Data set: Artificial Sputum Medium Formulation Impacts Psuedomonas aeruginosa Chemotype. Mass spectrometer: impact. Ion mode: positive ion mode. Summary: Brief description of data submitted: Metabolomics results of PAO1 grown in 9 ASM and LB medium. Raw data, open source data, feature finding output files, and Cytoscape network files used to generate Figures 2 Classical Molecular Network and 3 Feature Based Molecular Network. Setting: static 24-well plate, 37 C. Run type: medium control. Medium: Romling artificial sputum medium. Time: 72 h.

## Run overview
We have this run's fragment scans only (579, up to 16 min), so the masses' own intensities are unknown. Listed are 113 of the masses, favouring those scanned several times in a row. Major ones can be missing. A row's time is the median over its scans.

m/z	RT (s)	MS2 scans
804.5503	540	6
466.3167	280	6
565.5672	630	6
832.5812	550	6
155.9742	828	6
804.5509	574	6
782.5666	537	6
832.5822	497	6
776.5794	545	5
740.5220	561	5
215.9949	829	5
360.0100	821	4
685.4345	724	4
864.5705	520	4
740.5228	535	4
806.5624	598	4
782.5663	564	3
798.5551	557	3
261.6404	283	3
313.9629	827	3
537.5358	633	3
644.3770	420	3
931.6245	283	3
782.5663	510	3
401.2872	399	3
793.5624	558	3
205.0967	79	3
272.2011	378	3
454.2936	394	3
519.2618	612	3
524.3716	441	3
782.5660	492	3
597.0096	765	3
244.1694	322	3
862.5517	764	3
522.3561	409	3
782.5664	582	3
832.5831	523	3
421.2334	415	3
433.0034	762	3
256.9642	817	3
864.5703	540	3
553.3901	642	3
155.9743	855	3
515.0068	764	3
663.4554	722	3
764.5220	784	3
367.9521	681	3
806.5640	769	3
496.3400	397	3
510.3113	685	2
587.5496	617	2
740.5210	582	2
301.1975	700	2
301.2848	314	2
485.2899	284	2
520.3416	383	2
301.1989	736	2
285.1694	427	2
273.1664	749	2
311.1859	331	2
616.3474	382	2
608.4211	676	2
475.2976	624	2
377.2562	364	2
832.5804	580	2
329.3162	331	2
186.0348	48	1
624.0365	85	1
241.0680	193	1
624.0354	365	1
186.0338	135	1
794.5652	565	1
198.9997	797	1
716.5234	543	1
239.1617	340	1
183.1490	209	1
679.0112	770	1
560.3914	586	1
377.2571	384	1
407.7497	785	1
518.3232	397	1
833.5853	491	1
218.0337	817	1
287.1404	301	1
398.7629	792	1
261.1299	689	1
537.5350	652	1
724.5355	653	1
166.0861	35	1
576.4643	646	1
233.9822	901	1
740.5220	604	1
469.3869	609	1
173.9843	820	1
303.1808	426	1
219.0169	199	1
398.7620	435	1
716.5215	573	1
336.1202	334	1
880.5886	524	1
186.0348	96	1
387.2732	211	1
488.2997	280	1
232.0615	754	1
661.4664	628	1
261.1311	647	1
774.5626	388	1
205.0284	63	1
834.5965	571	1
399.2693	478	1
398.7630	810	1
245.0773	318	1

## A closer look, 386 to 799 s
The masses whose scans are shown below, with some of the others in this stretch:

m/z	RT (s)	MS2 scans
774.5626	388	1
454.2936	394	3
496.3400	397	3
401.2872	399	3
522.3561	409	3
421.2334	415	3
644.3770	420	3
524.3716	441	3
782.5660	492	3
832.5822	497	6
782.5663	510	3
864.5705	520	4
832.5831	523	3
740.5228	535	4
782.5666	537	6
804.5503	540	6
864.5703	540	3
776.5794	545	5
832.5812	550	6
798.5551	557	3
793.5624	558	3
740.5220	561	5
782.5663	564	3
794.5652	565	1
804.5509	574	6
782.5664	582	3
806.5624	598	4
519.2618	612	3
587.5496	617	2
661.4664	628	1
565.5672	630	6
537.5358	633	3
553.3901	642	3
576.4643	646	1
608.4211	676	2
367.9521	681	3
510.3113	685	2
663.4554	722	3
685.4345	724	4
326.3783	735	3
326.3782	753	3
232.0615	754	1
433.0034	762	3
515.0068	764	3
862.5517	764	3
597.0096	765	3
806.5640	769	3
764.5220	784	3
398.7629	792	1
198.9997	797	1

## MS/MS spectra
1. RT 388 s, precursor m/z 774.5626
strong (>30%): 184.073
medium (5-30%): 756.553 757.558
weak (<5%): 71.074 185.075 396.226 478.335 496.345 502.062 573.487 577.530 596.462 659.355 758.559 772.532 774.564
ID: Mass differences fit H2O to 756.553. Ion C42H81NO9P+, likely [M+H]+ of C42H80NO9P; structure open.

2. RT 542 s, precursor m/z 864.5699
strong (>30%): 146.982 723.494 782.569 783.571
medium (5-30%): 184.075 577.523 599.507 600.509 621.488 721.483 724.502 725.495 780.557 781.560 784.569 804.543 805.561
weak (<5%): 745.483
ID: Best ion formula, uncertain: C46H84NNaO10P+. Another ion of the same compound would help confirm this.

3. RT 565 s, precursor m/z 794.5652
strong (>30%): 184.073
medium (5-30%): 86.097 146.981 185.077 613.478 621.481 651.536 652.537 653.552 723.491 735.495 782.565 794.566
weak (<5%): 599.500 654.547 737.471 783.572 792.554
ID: Best ion formula, uncertain: C45H81NO8P+. This scan alone may not settle the call.

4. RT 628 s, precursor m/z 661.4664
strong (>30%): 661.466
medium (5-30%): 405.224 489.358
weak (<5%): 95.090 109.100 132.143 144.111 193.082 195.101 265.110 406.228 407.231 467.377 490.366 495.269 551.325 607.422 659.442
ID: Best ion formula, uncertain: C37H66NaO8+. This scan alone may not settle the call.

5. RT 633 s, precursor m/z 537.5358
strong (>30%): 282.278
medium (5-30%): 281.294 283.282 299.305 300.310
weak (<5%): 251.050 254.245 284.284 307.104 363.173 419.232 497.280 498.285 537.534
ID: Tentatively N-[2-(hexadecanoylamino)ethyl]hexadecanamide, CCCCCCCCCCCCCCCC(=O)NCCNC(=O)CCCCCCCCCCCCCCC or a related isomer (C34H68N2O2, [M+H]+).

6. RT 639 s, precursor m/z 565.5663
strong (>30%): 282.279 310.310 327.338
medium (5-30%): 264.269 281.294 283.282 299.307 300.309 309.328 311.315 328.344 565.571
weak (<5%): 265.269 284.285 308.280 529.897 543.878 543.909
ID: Likely N-[2-(hexadecanoylamino)ethyl]octadecanamide, CCCCCCCCCCCCCCCCCC(=O)NCCNC(=O)CCCCCCCCCCCCCCC or a close isomer (C36H72N2O2, [M+H]+).

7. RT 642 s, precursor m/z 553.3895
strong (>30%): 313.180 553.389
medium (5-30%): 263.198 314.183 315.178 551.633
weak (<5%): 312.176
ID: Ion C30H58NaO5S+, likely [M+Na]+ of C30H58O5S; structure open.
Chance of each structure for C30H58O5S [M+Na]+:
Didodecyl 3,3'-sulphinylbispropionate, CCCCCCCCCCCCOC(=O)CC[S+]([O-])CCC(=O)OCCCCCCCCCCCC 0.37
not listed 0.63

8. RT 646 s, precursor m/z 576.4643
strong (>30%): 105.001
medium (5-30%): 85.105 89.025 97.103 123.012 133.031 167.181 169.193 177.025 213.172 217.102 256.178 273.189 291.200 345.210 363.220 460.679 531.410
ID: Mass differences fit C2H7N to 531.410. Best ion formula, uncertain: C32H66NO5S+.

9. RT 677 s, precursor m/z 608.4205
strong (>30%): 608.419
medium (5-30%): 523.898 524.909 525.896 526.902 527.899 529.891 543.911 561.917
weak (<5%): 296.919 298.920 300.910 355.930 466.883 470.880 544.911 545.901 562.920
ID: Best ion formula, uncertain: C36H60NNaO3P+. Another ion of the same compound would help confirm this.

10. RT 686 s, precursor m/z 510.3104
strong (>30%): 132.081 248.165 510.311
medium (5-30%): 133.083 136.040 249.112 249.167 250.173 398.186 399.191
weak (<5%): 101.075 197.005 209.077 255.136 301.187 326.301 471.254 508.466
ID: [M+H]+ of C33H39N3O2, probably Cyasorb, CCCCCCCCOc1ccc(-c2nc(-c3ccc(C)cc3C)nc(-c3ccc(C)cc3C)n2)c(O)c1.
Chance of each structure for C33H39N3O2 [M+H]+:
Cyasorb, CCCCCCCCOc1ccc(-c2nc(-c3ccc(C)cc3C)nc(-c3ccc(C)cc3C)n2)c(O)c1 0.78
CCCCC(CC)COc1ccc(-c2nc(-c3ccc(C)cc3C)nc(-c3ccc(C)cc3C)n2)c(O)c1 0.03
not listed 0.19

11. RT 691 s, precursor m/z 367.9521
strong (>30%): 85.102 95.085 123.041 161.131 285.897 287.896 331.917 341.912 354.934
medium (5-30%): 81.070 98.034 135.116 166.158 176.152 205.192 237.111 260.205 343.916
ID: Reads as inorganic or metal-containing ion. This scan alone may not settle the call.

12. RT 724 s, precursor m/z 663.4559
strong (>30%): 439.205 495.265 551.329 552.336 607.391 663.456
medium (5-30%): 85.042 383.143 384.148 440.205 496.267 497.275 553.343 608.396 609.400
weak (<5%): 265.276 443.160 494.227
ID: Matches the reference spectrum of Tris(2,4-di-tert-butylphenyl)phosphate. Formula C42H63O4P, ion [M+H]+, structure CC(C)(C)c1ccc(OP(=O)(Oc2ccc(C(C)(C)C)cc2C(C)(C)C)Oc2ccc(C(C)(C)C)cc2C(C)(C)C)c(C(C)(C)C)c1. A positional isomer or stereoisomer could give the same spectrum.

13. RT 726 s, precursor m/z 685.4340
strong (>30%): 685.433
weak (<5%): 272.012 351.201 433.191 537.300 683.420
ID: Appears at about the same time as scan 12, and the two masses fit one molecule, C42H63O4P, as [M+H]+ there and [M+Na]+ here. The ion is then C42H63NaO4P+.

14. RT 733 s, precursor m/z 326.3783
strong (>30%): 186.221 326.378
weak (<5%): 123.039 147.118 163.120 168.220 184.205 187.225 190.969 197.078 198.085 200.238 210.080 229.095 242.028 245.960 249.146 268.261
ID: Likely Didecyl-dimethylammonium, CCCCCCCCCC[N+](C)(C)CCCCCCCCCC or a close isomer (C22H48N, [M]+).
Chance of each structure for C22H48N [M]+:
Didecyl-dimethylammonium, CCCCCCCCCC[N+](C)(C)CCCCCCCCCC 0.34
not listed 0.66

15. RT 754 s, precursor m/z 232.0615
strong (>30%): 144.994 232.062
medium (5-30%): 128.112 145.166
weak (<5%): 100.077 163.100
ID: [M+Na]+ of C7H15NO4S, probably 3[N-Morpholino]propane sulfonic acid, O=S(=O)(O)CCCN1CCOCC1. This scan alone may not settle the call.
Chance of each structure for C7H15NO4S [M+Na]+:
3[N-Morpholino]propane sulfonic acid, O=S(=O)(O)CCCN1CCOCC1 0.87
not listed 0.13

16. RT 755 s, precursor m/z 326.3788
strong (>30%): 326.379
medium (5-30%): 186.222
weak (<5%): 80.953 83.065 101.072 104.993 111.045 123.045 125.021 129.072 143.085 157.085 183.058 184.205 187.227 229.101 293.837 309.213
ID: Likely Didecyl-dimethylammonium, CCCCCCCCCC[N+](C)(C)CCCCCCCCCC or a close isomer (C22H48N, [M]+).
Chance of each structure for C22H48N [M]+:
Didecyl-dimethylammonium, CCCCCCCCCC[N+](C)(C)CCCCCCCCCC 0.34
not listed 0.66

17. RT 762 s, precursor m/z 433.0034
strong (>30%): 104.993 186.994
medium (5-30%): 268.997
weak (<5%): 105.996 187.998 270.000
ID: Probably not a sample metabolite as such: salt cluster ion, C10H15O10Na6+.

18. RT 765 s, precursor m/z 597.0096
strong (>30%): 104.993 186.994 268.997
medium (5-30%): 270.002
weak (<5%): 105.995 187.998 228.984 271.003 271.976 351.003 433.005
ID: Probably not a sample metabolite as such: salt cluster ion, C14H21O14Na8+.

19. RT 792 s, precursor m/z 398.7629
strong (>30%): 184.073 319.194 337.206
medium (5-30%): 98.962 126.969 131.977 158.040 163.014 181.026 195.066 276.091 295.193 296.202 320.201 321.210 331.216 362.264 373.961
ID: Not annotated.

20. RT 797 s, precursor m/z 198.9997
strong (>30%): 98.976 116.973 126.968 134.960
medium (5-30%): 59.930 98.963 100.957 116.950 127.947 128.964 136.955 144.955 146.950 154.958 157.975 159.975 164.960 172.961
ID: Reads as inorganic or metal-containing ion.

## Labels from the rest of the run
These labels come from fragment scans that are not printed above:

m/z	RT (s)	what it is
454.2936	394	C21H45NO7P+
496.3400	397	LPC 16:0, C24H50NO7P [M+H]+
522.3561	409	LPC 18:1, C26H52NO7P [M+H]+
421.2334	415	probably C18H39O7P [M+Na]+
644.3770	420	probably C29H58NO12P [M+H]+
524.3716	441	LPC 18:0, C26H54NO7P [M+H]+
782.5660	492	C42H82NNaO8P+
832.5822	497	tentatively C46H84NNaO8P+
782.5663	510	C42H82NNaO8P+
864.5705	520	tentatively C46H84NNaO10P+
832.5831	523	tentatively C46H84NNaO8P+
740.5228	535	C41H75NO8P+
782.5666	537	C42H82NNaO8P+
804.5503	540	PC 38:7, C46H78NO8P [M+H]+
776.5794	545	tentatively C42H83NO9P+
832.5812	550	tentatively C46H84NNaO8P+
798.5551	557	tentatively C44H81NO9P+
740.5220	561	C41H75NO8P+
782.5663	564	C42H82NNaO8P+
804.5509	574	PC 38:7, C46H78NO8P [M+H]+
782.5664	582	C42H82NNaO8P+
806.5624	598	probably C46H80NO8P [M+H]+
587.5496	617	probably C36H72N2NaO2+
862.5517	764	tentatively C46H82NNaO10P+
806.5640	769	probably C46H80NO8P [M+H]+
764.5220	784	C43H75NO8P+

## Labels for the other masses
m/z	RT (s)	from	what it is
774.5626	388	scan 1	probably C42H80NO9P [M+H]+
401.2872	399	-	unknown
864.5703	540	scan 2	tentatively C46H84NNaO10P+
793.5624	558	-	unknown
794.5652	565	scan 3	tentatively C45H81NO8P+
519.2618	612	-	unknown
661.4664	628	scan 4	tentatively C37H66NaO8+
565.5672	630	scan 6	likely N-[2-(hexadecanoylamino)ethyl]octadecanamide or an isomer, C36H72N2O2 [M+H]+, usually a lab contaminant
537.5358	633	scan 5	tentatively N-[2-(hexadecanoylamino)ethyl]hexadecanamide or an isomer, C34H68N2O2 [M+H]+, usually a lab contaminant
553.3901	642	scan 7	probably C30H58O5S [M+Na]+
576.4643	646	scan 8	tentatively C32H66NO5S+
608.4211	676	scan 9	tentatively C36H60NNaO3P+
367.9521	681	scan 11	probably an inorganic or metal-containing ion
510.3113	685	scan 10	likely Cyasorb, C33H39N3O2 [M+H]+, usually a lab contaminant
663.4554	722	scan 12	putatively Tris(2,4-di-tert-butylphenyl)phosphate, C42H63O4P [M+H]+, usually a lab contaminant
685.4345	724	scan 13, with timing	probably [M+Na]+ of the molecule that gives 663.4554 (putatively Tris(2,4-di-tert-butylphenyl)phosphate), usually a lab contaminant
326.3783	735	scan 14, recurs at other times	likely Didecyl-dimethylammonium or an isomer, C22H48N [M]+, usually a lab contaminant (perhaps background, or a peak's tail)
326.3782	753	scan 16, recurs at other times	likely Didecyl-dimethylammonium or an isomer, C22H48N [M]+, usually a lab contaminant (perhaps background, or a peak's tail)
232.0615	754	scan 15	likely 3[N-Morpholino]propane sulfonic acid, C7H15NO4S [M+Na]+, usually a lab contaminant
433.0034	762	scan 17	probably a salt cluster ion
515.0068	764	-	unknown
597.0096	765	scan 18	probably a salt cluster ion
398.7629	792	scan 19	unknown
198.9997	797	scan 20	probably an inorganic or metal-containing ion

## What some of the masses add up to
- At 722 s, 2 masses probably come from one molecule, putatively Tris(2,4-di-tert-butylphenyl)phosphate (C42H63O4P), usually a lab contaminant: 663.4554 [M+H]+ and 685.4345 [M+Na]+.